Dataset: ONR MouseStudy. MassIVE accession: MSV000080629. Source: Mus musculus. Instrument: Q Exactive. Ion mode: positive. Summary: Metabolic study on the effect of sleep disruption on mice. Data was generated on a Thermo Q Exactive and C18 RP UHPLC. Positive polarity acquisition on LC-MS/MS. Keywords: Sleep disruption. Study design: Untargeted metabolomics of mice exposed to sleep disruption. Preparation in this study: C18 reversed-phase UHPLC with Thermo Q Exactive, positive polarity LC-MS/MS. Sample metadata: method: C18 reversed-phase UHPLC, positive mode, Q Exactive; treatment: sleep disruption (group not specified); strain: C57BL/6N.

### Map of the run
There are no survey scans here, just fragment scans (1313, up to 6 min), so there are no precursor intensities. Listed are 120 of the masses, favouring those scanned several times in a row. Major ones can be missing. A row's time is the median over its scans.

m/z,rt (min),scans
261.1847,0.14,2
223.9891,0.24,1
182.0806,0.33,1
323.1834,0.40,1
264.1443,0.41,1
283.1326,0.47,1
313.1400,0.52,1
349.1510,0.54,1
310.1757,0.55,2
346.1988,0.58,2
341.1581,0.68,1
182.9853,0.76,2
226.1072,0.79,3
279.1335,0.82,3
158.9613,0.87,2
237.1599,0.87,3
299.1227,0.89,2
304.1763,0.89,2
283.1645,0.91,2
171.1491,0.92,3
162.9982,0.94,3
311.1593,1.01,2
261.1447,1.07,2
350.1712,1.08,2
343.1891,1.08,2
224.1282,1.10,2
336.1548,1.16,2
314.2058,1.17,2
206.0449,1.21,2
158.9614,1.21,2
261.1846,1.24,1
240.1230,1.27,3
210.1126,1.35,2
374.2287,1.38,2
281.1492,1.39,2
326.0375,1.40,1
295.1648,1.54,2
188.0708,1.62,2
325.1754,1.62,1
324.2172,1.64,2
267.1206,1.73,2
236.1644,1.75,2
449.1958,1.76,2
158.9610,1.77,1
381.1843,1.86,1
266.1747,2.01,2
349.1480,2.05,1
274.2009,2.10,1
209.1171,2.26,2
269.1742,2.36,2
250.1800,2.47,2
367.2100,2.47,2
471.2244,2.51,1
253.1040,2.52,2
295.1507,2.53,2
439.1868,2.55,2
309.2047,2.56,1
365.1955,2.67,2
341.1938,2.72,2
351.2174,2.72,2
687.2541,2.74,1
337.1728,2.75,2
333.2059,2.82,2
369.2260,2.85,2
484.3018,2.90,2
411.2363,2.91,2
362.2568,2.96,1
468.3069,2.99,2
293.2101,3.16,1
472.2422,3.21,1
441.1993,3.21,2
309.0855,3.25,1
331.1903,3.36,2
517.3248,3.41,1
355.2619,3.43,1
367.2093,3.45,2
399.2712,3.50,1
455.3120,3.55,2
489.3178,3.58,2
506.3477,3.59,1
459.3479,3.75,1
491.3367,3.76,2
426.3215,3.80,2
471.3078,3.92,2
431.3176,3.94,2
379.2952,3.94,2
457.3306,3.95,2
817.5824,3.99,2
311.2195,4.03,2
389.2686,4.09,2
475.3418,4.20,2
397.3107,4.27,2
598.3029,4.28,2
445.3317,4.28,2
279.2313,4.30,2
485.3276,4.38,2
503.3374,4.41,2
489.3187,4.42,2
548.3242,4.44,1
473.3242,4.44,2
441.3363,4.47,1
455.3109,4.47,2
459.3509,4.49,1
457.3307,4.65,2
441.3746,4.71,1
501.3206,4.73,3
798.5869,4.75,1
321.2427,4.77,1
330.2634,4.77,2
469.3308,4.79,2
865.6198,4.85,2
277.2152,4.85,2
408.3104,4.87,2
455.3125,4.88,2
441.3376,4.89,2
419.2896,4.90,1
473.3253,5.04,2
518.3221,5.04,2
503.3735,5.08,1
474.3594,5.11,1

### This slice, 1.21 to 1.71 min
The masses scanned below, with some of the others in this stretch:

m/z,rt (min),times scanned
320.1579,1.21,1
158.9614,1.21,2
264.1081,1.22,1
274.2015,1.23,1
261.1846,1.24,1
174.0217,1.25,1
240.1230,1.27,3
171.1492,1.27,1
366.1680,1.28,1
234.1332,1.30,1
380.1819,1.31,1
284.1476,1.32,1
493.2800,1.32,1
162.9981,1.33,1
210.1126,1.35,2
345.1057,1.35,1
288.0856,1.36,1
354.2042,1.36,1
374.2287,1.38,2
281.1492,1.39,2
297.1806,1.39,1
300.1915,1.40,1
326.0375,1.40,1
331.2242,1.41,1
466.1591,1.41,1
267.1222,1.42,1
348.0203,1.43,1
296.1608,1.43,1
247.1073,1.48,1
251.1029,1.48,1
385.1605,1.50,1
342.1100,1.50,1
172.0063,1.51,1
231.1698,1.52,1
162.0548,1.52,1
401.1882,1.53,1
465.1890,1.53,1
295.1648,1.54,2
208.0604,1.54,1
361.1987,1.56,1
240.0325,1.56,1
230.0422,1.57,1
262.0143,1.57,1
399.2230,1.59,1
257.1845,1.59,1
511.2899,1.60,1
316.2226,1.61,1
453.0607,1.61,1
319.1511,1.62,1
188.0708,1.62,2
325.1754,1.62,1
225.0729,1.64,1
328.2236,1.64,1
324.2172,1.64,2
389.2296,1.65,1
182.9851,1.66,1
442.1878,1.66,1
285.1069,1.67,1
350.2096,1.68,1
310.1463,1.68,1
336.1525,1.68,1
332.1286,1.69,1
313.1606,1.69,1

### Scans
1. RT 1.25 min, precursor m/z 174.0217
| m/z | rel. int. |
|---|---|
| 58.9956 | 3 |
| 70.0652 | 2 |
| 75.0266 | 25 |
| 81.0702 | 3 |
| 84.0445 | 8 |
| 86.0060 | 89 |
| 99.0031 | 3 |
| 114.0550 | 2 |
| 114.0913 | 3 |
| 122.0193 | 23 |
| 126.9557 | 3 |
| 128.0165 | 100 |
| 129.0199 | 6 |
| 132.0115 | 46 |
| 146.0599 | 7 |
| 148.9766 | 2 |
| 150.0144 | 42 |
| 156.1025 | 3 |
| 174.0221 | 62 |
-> Composition C6H8NO3S+; not identified further. (p = 0.94).
Ranked candidates for C6H7NO3S [M+H]+:
7-oxo-4-thia-1-azabicyclo[3.2.0]heptane-2-carboxylic acid, O=C(O)C1CSC2CC(=O)N21 0.17
CC(=O)C1=NC(C(=O)O)CS1 (in silico) 0.16
7-oxo-4-thia-1-azabicyclo[3.2.0]heptane-3-carboxylic acid, O=C(O)C1CN2C(=O)CC2S1 0.04
other 0.63
Fragment ions:
m/z 75.0266 C3H7S+ (C3HNO3 lost)
m/z 84.0445 C4H6NO+ (C2H2O2S lost)
m/z 86.0060 C3H4NS+ (C3H4O3 lost)
m/z 128.0165 C5H6NOS+ (CH2O2 lost)
m/z 132.0115 C4H6NO2S+ (C2H2O lost)
m/z 174.0221 precursor

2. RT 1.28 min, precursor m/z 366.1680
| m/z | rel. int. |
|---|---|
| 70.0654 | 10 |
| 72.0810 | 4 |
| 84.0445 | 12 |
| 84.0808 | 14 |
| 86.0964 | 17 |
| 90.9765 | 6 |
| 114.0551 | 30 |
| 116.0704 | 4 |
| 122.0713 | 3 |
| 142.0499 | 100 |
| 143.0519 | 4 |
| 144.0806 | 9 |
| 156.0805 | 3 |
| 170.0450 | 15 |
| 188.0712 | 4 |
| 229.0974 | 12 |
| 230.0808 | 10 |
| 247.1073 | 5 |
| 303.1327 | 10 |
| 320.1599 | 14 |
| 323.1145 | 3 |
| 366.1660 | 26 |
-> Best ion formula, uncertain: C17H24N3O6+. (p = 0.57).
Fragment ions:
m/z 70.0654 C4H8N+
m/z 84.0445 C4H6NO+
m/z 84.0808 C5H10N+
m/z 86.0964 C5H12N+
m/z 114.0551 C5H8NO2+
m/z 142.0499 C6H8NO3+
m/z 144.0806 C10H10N+
m/z 170.0450 C7H8NO4+ (C10H16N2O2 lost)
m/z 229.0974 C13H13N2O2+ (C4H11NO4 lost)
m/z 230.0808 C13H12NO3+ (C4H12N2O3 lost)
m/z 247.1073 C13H15N2O3+ (C4H9NO3 lost)
m/z 303.1327 C16H19N2O4+ (CH5NO2 lost)
m/z 320.1599 C16H22N3O4+ (CH2O2 lost)
m/z 366.1660 precursor

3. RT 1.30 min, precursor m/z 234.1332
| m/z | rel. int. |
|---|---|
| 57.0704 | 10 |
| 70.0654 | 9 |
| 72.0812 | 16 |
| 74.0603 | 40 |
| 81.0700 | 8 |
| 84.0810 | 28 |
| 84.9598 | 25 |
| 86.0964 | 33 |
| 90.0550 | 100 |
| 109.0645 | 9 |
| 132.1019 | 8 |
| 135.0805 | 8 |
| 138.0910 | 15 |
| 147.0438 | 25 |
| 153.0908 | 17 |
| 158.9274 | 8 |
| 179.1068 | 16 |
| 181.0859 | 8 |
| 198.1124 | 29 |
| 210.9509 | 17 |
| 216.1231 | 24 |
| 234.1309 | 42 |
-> Ion C10H20NO5+, likely [M+H]+ of C10H19NO5; structure open. (p = 0.96).
Ranked candidates for C10H19NO5 [M+H]+:
CC(O)C(C)(C)C(O)C(=O)NCCC(=O)O 0.36
other 0.64
Fragment ions:
m/z 57.0704 C4H9+ (C6H11NO5 lost)
m/z 70.0654 C4H8N+ (C6H12O5 lost)
m/z 72.0812 C4H10N+ (C6H10O5 lost)
m/z 74.0603 C3H8NO+ (C7H12O4 lost)
m/z 81.0700 C6H9+ (C4H11NO5 lost)
m/z 84.0810 C5H10N+ (C5H10O5 lost)
m/z 86.0964 C5H12N+ (C5H8O5 lost)
m/z 90.0550 C3H8NO2+ (C7H12O3 lost)
m/z 109.0645 C7H9O+
m/z 132.1019 C6H14NO2+ (C4H6O3 lost)
m/z 135.0805 C9H11O+
m/z 138.0910 C8H12NO+
m/z 153.0908 C9H13O2+
m/z 181.0859 C10H13O3+ (2 H2O + NH3 lost)
m/z 198.1124 C10H16NO3+ (2 H2O lost)
m/z 216.1231 C10H18NO4+ (H2O lost)
m/z 234.1309 precursor

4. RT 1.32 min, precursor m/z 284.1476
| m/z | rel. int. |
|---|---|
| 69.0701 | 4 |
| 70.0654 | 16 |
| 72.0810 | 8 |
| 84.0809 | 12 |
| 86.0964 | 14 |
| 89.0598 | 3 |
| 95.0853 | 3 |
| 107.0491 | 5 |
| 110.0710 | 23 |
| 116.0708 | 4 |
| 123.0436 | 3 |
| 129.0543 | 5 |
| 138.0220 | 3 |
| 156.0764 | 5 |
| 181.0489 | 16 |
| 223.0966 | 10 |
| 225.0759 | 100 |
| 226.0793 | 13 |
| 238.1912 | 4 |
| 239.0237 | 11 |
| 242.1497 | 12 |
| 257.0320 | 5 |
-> Ion C14H22NO5+, likely [M]+ of C14H22NO5; structure open. (p = 0.92).
Ranked candidates for C14H22NO5 [M]+:
COc1cc(C(=O)OCC[N+](C)(C)C)cc(OC)c1O (in silico) 0.21
other 0.79
Fragment ions:
m/z 70.0654 C4H8N+
m/z 72.0810 C4H10N+
m/z 84.0809 C5H10N+
m/z 86.0964 C5H12N+ (C9H10O5 lost)
m/z 107.0491 C7H7O+ (C7H15NO4 lost)
m/z 116.0708 C5H10NO2+ (C9H12O3 lost)
m/z 129.0543 C6H9O3+ (C8H13NO2 lost)
m/z 181.0489 C9H9O4+ (C5H13NO lost)
m/z 223.0966 C12H15O4+ (C2H7NO lost)
m/z 225.0759 C11H13O5+ (C3H9N lost)

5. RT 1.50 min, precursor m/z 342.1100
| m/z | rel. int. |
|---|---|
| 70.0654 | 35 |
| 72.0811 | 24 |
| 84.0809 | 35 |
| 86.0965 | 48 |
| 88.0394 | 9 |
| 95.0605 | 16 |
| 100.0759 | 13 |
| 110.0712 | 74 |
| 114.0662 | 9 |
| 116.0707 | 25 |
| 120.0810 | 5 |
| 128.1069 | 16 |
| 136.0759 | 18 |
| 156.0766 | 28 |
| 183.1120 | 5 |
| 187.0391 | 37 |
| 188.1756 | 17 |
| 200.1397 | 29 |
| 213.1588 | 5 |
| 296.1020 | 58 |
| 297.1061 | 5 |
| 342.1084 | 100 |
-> Ion C17H16N3O5+, likely [M+H]+ of C17H15N3O5; structure open. (p = 0.72).
Fragment ions:
m/z 70.0654 C4H8N+
m/z 84.0809 C5H10N+
m/z 88.0394 C3H6NO2+
m/z 95.0605 C5H7N2+
m/z 100.0759 C5H10NO+
m/z 110.0712 C5H8N3+
m/z 114.0662 C4H8N3O+
m/z 116.0707 C5H10NO2+
m/z 120.0810 C8H10N+
m/z 136.0759 C8H10NO+
m/z 156.0766 C6H10N3O2+ (C11H6O3 lost)
m/z 187.0391 C11H7O3+ (C6H9N3O2 lost)
m/z 296.1020 C16H14N3O3+ (CH2O2 lost)
m/z 342.1084 precursor

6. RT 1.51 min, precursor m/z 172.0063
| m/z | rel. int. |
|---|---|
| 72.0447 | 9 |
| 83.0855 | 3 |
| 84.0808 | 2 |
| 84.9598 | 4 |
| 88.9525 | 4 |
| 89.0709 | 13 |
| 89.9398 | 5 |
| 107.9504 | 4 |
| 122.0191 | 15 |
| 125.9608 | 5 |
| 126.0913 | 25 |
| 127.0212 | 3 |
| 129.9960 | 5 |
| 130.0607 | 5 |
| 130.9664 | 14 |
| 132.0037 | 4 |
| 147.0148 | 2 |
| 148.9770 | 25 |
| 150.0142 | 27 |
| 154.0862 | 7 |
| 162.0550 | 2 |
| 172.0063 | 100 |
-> Mass differences fit C2H2O to 129.9960.

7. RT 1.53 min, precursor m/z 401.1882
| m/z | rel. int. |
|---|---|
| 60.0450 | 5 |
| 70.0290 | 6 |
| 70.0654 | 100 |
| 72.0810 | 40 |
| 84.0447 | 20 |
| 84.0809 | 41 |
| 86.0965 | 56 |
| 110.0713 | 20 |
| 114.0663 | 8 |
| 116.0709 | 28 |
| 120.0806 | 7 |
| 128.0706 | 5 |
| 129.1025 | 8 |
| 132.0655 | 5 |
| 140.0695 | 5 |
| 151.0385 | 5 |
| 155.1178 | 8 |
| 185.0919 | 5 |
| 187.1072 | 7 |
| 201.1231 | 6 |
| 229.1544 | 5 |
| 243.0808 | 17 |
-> Low-mass fragments fit 132.0655 C5H10NO3+, 129.1025 C6H13N2O+, 120.0806 C8H10N+, 116.0709 C5H10NO2+, 86.0965 C5H12N+, 84.0809 C5H10N+, 84.0447 C4H6NO+, 72.0810 C4H10N+, 70.0654 C4H8N+, 70.0290 C3H4NO+, 60.0450 C2H6NO+. Commonly read as 86.0965 (leucine or isoleucine immonium), 84.0809 (lysine or pipecolate immonium), 84.0447 (glutamate or glutamine fragment), though other structures fit.

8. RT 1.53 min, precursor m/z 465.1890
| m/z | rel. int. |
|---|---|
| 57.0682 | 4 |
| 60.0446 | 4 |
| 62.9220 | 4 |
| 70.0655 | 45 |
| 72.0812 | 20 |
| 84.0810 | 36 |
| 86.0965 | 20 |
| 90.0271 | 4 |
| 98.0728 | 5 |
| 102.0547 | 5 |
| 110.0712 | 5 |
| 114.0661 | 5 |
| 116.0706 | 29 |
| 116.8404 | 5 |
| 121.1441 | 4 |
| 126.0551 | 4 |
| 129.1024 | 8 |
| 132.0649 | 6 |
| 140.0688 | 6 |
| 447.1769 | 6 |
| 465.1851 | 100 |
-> Mass differences fit H2O to 447.1769. Low-mass fragments fit 132.0649 C5H10NO3+, 129.1024 C6H13N2O+, 126.0551 C6H8NO2+, 116.0706 C5H10NO2+, 110.0712 C5H8N3+, 102.0547 C4H8NO2+, 86.0965 C5H12N+, 84.0810 C5H10N+, 72.0812 C4H10N+, 70.0655 C4H8N+, 60.0446 C2H6NO+. Commonly read as 86.0965 (leucine or isoleucine immonium), 84.0810 (lysine or pipecolate immonium), 70.0655 (proline immonium), though other structures fit. Candidate ion formulas, none certain: C21H30N4O6P+ 0.09; C23H25N6O5+ 0.08.

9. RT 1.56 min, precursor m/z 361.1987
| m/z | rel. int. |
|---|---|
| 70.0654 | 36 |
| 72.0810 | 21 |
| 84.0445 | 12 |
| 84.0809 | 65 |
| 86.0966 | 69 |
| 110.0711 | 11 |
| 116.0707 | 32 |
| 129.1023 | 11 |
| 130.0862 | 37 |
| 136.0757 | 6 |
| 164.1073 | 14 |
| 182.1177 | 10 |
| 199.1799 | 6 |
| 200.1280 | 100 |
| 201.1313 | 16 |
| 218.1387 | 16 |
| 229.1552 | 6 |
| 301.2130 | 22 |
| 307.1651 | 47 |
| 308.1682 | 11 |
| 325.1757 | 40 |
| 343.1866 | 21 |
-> Ion C16H29N2O7+, likely [M+H]+ of C16H28N2O7; structure open. (p = 0.86).
Fragment ions:
m/z 70.0654 C4H8N+
m/z 72.0810 C4H10N+
m/z 84.0445 C4H6NO+
m/z 84.0809 C5H10N+
m/z 86.0966 C5H12N+
m/z 116.0707 C5H10NO2+
m/z 129.1023 C6H13N2O+
m/z 130.0862 C6H12NO2+
m/z 136.0757 C8H10NO+
m/z 164.1073 C10H14NO+ (C6H15NO6 lost)
m/z 182.1177 C10H16NO2+ (C6H13NO5 lost)
m/z 199.1799 C11H23N2O+ (C5H6O6 lost)
m/z 200.1280 C10H18NO3+ (C6H11NO4 lost)
m/z 218.1387 C10H20NO4+ (C6H9NO3 lost)
m/z 229.1552 C11H21N2O3+ (C5H8O4 lost)
m/z 307.1651 C16H23N2O4+ (3 H2O lost)
m/z 325.1757 C16H25N2O5+ (2 H2O lost)
m/z 343.1866 C16H27N2O6+ (H2O lost)

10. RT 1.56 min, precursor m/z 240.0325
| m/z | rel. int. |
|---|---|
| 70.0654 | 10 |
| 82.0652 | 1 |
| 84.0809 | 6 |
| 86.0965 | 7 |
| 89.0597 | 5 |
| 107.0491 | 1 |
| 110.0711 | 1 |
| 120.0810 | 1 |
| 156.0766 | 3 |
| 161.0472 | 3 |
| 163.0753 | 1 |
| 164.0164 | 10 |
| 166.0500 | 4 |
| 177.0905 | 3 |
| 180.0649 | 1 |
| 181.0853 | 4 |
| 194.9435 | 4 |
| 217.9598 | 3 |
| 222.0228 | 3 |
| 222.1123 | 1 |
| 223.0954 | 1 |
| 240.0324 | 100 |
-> Best ion formula, uncertain: C10H10NO4S+.

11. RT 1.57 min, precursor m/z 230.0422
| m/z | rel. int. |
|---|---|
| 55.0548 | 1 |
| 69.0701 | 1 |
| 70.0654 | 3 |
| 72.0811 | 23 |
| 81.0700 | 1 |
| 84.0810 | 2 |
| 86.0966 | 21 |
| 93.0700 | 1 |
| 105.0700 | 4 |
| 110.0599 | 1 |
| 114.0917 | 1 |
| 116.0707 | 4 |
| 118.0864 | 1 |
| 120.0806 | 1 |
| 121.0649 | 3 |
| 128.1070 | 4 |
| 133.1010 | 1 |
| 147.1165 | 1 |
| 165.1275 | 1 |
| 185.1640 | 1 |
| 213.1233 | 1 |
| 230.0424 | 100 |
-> Composition C10H9NNaO4+; not identified further. Another ion of the same compound would help confirm this.

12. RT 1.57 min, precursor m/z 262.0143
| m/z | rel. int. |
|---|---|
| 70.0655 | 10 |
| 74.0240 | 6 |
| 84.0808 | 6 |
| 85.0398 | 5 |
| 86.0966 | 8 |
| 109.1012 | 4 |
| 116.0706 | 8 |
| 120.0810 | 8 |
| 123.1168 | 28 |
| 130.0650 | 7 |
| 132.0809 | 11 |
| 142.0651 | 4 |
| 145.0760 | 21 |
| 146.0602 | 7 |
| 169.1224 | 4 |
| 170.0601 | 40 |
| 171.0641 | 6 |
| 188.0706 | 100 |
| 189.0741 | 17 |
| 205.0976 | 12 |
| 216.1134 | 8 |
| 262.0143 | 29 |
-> Low-mass fragments fit 74.0240 C2H4NO2+.

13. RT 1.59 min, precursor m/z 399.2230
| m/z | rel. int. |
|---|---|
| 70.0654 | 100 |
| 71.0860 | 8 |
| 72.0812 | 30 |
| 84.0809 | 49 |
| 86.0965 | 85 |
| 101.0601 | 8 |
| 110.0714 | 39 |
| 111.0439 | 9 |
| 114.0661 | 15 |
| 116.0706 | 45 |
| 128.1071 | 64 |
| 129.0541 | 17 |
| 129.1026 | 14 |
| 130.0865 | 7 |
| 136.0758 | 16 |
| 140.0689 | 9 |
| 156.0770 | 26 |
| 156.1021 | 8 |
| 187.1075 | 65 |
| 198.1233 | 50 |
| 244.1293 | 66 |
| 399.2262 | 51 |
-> Ion C18H31N4O6+, likely [M+H]+ of C18H30N4O6; structure open. (p = 0.77).
Fragment ions:
m/z 70.0654 C4H8N+
m/z 71.0860 C5H11+
m/z 72.0812 C4H10N+
m/z 84.0809 C5H10N+
m/z 86.0965 C5H12N+
m/z 101.0601 C5H9O2+
m/z 110.0714 C5H8N3+
m/z 111.0439 C6H7O2+
m/z 114.0661 C4H8N3O+
m/z 116.0706 C5H10NO2+
m/z 128.1071 C7H14NO+
m/z 129.0541 C6H9O3+
m/z 129.1026 C6H13N2O+
m/z 130.0865 C6H12NO2+
m/z 136.0758 C8H10NO+
m/z 156.0770 C6H10N3O2+
m/z 156.1021 C8H14NO2+
m/z 187.1075 C8H15N2O3+
m/z 198.1233 C9H16N3O2+
m/z 244.1293 C10H18N3O4+ (C8H13NO2 lost)
m/z 399.2262 precursor

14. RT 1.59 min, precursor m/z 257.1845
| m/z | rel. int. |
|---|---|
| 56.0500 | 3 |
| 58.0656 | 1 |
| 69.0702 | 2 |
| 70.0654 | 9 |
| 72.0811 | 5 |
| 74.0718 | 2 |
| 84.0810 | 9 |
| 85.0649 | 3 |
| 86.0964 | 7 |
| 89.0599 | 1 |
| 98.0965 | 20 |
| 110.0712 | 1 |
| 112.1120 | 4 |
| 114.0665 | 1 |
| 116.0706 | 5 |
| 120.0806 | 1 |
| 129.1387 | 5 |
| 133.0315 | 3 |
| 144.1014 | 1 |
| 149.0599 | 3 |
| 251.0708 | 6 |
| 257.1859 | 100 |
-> Best ion formula, uncertain: C13H25N2O3+. This scan alone may not settle the call. (p = 0.71).
Fragment ions:
m/z 56.0500 C3H6N+
m/z 58.0656 C3H8N+ (C10H17NO3 lost)
m/z 69.0702 C5H9+ (C8H16N2O3 lost)
m/z 70.0654 C4H8N+ (C9H17NO3 lost)
m/z 72.0811 C4H10N+ (C9H15NO3 lost)
m/z 84.0810 C5H10N+ (C8H15NO3 lost)
m/z 85.0649 C5H9O+ (C8H16N2O2 lost)
m/z 86.0964 C5H12N+ (C8H13NO3 lost)
m/z 98.0965 C6H12N+ (C7H13NO3 lost)
m/z 112.1120 C7H14N+ (C6H11NO3 lost)
m/z 116.0706 C5H10NO2+ (C8H15NO lost)
m/z 120.0806 C8H10N+
m/z 129.1387 C7H17N2+ (C6H8O3 lost)
m/z 144.1014 C7H14NO2+ (C6H11NO lost)
m/z 257.1859 precursor

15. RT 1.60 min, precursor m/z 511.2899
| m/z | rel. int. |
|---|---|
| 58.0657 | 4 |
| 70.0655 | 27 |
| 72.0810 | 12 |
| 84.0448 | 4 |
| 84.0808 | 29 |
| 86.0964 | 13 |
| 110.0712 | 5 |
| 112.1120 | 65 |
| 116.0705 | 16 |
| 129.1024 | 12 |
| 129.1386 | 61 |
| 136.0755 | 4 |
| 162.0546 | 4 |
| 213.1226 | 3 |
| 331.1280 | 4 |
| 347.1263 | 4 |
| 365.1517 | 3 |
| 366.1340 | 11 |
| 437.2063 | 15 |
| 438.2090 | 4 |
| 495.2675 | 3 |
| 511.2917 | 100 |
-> Best ion formula, uncertain: C28H39N4O5+. (p = 0.66).
Fragment ions:
m/z 58.0657 C3H8N+
m/z 70.0655 C4H8N+
m/z 72.0810 C4H10N+
m/z 84.0448 C4H6NO+
m/z 84.0808 C5H10N+
m/z 86.0964 C5H12N+
m/z 110.0712 C5H8N3+
m/z 112.1120 C7H14N+
m/z 116.0705 C5H10NO2+
m/z 129.1024 C6H13N2O+
m/z 129.1386 C7H17N2+
m/z 136.0755 C8H10NO+
m/z 162.0546 C9H8NO2+
m/z 213.1226 C10H17N2O3+
m/z 331.1280 C17H19N2O5+ (C11H20N2 lost)
m/z 365.1517 C21H21N2O4+ (C7H18N2O lost)
m/z 366.1340 C21H20NO5+ (C7H19N3 lost)
m/z 437.2063 C25H29N2O5+ (C3H10N2 lost)
m/z 511.2917 precursor

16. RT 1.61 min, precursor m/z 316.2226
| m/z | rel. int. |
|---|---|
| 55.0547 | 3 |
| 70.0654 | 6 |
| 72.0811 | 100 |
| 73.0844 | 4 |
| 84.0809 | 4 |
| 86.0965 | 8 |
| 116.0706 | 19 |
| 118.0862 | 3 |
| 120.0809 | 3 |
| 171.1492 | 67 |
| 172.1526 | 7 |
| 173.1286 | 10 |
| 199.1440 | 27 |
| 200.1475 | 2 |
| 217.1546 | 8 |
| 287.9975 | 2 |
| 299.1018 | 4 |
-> [M+H]+ of C15H29N3O4; probably CC(C)C(N)C(=O)NC(C(=O)NC(C(=O)O)C(C)C)C(C)C or a near isomer. (p = 0.71). Likely class: Polypeptides.
Fragment ions:
m/z 70.0654 C4H8N+
m/z 72.0811 C4H10N+
m/z 84.0809 C5H10N+
m/z 86.0965 C5H12N+
m/z 116.0706 C5H10NO2+
m/z 171.1492 C9H19N2O+ (C6H11NO3 lost)
m/z 173.1286 C8H17N2O2+ (C7H13NO2 lost)
m/z 199.1440 C10H19N2O2+ (C5H11NO2 lost)
m/z 217.1546 C10H21N2O3+ (C5H9NO lost)

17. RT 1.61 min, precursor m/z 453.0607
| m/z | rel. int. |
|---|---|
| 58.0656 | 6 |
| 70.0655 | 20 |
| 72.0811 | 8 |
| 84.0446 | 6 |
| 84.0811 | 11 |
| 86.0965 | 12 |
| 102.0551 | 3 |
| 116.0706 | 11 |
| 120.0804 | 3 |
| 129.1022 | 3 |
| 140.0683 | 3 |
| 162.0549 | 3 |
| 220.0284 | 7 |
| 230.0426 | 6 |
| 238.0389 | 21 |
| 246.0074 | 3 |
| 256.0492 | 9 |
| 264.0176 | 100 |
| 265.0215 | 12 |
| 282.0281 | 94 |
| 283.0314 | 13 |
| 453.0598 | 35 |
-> Low-mass fragments fit 116.0706 C5H10NO2+, 86.0965 C5H12N+, 84.0811 C5H10N+, 84.0446 C4H6NO+, 72.0811 C4H10N+, 70.0655 C4H8N+, 58.0656 C3H8N+. Commonly read as 70.0655 (proline immonium), though other structures fit.

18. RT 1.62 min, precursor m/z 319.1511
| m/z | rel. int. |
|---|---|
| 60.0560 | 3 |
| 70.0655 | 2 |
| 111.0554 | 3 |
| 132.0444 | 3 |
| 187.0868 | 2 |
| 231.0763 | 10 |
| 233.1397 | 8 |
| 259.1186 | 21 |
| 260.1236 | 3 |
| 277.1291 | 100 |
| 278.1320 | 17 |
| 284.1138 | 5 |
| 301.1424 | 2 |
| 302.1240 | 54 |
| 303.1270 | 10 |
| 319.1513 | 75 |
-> Best ion formula, uncertain: C14H19N6O3+. (p = 0.77).
Fragment ions:
m/z 231.0763 C12H11N2O3+ (C2H8N4 lost)
m/z 233.1397 C12H17N4O+ (C2H2N2O2 lost)
m/z 259.1186 C13H15N4O2+ (CH4N2O lost)
m/z 277.1291 C13H17N4O3+ (CH2N2 lost)
m/z 284.1138 C14H14N5O2+ (H2O + NH3 lost)
m/z 302.1240 C14H16N5O3+ (NH3 lost)
m/z 319.1513 precursor

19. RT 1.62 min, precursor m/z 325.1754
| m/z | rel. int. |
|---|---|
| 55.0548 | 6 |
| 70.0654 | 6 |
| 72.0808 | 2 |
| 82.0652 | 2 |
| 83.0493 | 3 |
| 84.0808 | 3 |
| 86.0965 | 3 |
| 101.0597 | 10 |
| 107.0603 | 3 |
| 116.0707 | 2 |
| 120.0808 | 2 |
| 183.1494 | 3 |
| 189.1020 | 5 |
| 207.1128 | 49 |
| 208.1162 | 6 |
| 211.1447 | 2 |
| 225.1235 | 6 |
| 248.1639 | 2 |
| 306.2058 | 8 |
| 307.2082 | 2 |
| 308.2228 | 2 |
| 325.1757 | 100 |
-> Low-mass fragments fit 107.0603 C6H7N2+, 86.0965 C5H12N+, 84.0808 C5H10N+, 83.0493 C5H7O+, 70.0654 C4H8N+, 55.0548 C4H7+. Candidate ion formulas, none certain: C16H25N2O5+ 0.26.

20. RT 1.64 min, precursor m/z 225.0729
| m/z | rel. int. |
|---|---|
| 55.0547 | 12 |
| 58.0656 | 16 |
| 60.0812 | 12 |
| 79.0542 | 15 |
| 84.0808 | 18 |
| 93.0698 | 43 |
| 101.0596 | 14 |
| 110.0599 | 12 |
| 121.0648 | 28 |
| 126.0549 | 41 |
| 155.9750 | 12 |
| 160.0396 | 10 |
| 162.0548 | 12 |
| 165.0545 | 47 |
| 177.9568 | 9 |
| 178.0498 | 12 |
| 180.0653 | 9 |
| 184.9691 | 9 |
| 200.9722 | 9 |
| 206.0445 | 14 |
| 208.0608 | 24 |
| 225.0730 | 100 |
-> Low-mass fragments fit 93.0698 C7H9+, 79.0542 C6H7+, 55.0547 C4H7+.

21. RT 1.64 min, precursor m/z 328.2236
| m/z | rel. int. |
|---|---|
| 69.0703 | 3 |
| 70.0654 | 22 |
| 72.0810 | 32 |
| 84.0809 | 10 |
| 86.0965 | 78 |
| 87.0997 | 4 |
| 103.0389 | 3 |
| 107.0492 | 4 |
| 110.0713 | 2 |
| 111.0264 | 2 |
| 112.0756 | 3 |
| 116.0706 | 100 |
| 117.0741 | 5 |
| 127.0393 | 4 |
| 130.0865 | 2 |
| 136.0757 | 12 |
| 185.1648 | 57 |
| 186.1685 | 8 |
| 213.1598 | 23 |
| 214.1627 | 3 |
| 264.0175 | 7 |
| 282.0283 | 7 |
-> Ion C16H30N3O4+, likely [M+H]+ of C16H29N3O4; structure open. (p = 0.98).
Ranked candidates for C16H29N3O4 [M+H]+:
Ile-Val-Pro, CCC(C)C(N)C(=O)NC(C(=O)N1CCCC1C(=O)O)C(C)C 0.10
Val-Ile-Pro, CCC(C)C(NC(=O)C(N)C(C)C)C(=O)N1CCCC1C(=O)O 0.08
Leu-Val-Pro, CC(C)CC(N)C(=O)NC(C(=O)N1CCCC1C(=O)O)C(C)C 0.06
Val-Leu-Pro, CC(C)CC(NC(=O)C(N)C(C)C)C(=O)N1CCCC1C(=O)O 0.04
other 0.72
Fragment ions:
m/z 70.0654 C4H8N+
m/z 72.0810 C4H10N+
m/z 84.0809 C5H10N+
m/z 86.0965 C5H12N+
m/z 116.0706 C5H10NO2+
m/z 127.0393 C6H7O3+
m/z 136.0757 C8H10NO+ (C8H20N2O3 lost)
m/z 185.1648 C10H21N2O+ (C6H9NO3 lost)
m/z 213.1598 C11H21N2O2+ (C5H9NO2 lost)

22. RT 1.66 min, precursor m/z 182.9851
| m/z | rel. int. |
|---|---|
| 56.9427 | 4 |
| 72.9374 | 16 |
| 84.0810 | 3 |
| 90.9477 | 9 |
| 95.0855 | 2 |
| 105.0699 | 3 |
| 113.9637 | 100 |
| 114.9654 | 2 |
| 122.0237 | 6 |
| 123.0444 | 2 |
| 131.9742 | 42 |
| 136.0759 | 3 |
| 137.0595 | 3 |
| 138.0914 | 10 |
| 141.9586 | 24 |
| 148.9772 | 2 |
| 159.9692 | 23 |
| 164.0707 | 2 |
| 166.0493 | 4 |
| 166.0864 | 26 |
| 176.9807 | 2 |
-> Likely inorganic or metal-containing ion. (p = 0.80)

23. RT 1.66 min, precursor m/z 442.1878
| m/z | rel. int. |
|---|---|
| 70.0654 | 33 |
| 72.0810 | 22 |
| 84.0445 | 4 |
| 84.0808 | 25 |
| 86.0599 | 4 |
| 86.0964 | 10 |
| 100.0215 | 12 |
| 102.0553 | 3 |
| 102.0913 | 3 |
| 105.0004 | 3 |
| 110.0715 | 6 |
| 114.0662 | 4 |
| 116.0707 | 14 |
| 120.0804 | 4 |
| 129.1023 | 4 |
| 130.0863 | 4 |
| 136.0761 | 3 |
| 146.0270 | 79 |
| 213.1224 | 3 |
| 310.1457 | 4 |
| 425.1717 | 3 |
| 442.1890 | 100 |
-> Low-mass fragments fit 116.0707 C5H10NO2+, 86.0964 C5H12N+, 84.0808 C5H10N+, 72.0810 C4H10N+, 70.0654 C4H8N+. Commonly read as 84.0808 (lysine or pipecolate immonium), 70.0654 (proline immonium), though other structures fit.

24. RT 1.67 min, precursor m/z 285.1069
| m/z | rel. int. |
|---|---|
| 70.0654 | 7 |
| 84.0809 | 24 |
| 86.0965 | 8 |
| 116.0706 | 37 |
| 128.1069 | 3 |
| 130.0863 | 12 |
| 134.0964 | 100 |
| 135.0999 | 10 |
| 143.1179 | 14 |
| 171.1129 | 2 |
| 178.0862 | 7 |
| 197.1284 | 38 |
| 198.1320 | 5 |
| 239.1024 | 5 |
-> Candidate ion formulas, none certain: C12H17N2O6+ 0.76. If right, neutral C12H16N2O6, [M+H]+. Assuming C12H17N2O6+: fragments: 239.1024 C11H15N2O4+, 197.1284 C10H17N2O2+, 178.0862 C10H12NO2+, 134.0964 C9H12N+, 130.0863 C6H12NO2+, 116.0706 C5H10NO2+, 86.0965 C5H12N+, 84.0809 C5H10N+, 70.0654 C4H8N+.

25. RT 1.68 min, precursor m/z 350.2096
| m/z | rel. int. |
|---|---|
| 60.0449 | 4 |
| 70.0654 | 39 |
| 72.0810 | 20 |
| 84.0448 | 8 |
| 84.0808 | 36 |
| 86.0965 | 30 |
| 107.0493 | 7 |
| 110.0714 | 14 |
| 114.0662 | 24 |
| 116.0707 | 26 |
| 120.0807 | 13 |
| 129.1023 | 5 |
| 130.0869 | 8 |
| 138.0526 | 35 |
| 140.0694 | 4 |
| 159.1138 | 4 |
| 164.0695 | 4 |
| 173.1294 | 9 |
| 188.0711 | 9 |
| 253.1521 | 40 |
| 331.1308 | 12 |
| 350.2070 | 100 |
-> Low-mass fragments fit 130.0869 C6H12NO2+, 120.0807 C8H10N+, 116.0707 C5H10NO2+, 107.0493 C7H7O+, 86.0965 C5H12N+, 84.0808 C5H10N+, 84.0448 C4H6NO+, 72.0810 C4H10N+, 70.0654 C4H8N+, 60.0449 C2H6NO+. Commonly read as 120.0807 (phenylalanine immonium), 86.0965 (leucine or isoleucine immonium), 84.0808 (lysine or pipecolate immonium), though other structures fit.

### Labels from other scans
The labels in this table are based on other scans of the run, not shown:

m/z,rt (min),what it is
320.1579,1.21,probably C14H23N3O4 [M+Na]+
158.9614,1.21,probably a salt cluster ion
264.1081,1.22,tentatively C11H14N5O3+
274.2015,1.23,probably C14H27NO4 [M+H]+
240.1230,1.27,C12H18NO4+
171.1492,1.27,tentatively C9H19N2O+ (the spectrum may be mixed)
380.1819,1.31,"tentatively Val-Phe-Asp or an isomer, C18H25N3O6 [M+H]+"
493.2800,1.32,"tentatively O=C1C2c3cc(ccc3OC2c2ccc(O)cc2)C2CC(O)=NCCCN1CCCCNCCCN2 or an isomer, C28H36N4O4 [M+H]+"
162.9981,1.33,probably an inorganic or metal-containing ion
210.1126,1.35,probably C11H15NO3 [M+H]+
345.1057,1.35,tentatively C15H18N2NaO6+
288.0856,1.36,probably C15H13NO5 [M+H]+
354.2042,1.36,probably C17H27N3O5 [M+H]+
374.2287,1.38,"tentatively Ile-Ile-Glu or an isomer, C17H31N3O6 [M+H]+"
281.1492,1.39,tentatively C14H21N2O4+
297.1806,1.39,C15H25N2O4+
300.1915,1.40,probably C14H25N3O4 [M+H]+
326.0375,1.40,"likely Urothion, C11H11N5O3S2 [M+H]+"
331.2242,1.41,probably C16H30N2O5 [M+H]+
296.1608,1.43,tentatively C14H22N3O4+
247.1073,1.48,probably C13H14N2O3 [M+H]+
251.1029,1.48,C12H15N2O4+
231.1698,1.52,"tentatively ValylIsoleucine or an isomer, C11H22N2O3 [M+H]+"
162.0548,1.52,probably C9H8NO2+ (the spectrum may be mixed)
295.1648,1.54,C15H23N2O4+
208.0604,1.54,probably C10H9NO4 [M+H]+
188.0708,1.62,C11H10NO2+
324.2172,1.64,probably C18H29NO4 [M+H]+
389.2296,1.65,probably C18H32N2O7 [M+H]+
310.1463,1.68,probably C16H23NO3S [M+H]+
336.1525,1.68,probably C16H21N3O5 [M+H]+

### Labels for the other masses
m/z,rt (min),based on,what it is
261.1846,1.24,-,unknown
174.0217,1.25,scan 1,C6H8NO3S+
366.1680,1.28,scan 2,tentatively C17H24N3O6+
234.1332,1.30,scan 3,probably C10H19NO5 [M+H]+
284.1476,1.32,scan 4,probably C14H22NO5 [M]+
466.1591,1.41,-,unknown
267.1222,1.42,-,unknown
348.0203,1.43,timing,probably [M+Na]+ of the molecule that gives 326.0375 (likely Urothion)
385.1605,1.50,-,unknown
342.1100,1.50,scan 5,probably C17H15N3O5 [M+H]+
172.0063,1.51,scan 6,unknown
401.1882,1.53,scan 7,unknown
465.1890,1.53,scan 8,unknown
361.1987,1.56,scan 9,probably C16H28N2O7 [M+H]+
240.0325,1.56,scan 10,tentatively C10H10NO4S+
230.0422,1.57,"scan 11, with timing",probably [M+Na]+ of the molecule that gives 208.0604 (C10H9NO4)
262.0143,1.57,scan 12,unknown
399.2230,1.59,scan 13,probably C18H30N4O6 [M+H]+
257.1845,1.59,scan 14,tentatively C13H25N2O3+
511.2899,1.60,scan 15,tentatively C28H39N4O5+
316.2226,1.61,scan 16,"likely CC(C)C(N)C(=O)NC(C(=O)NC(C(=O)O)C(C)C)C(C)C or an isomer, C15H29N3O4 [M+H]+"
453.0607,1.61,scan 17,unknown
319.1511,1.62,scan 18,tentatively C14H19N6O3+
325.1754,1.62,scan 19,unknown
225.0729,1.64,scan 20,unknown
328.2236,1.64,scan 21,probably C16H29N3O4 [M+H]+
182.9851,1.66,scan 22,probably an inorganic or metal-containing ion
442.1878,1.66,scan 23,unknown
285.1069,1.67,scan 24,unknown
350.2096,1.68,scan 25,unknown
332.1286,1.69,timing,probably [M+Na]+ of the molecule that gives 310.1463 (C16H23NO3S)
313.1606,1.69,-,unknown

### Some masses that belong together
- At 1.40 min, 2 masses probably come from one molecule, likely Urothion (C11H11N5O3S2): 326.0375 [M+H]+ and 348.0203 [M+Na]+.
- At 1.54 min, 2 masses probably come from one molecule, C10H9NO4: 208.0604 [M+H]+ and 230.0422 [M+Na]+.
- At 1.68 min, 2 masses probably come from one molecule, C16H23NO3S: 310.1463 [M+H]+ and 332.1286 [M+Na]+.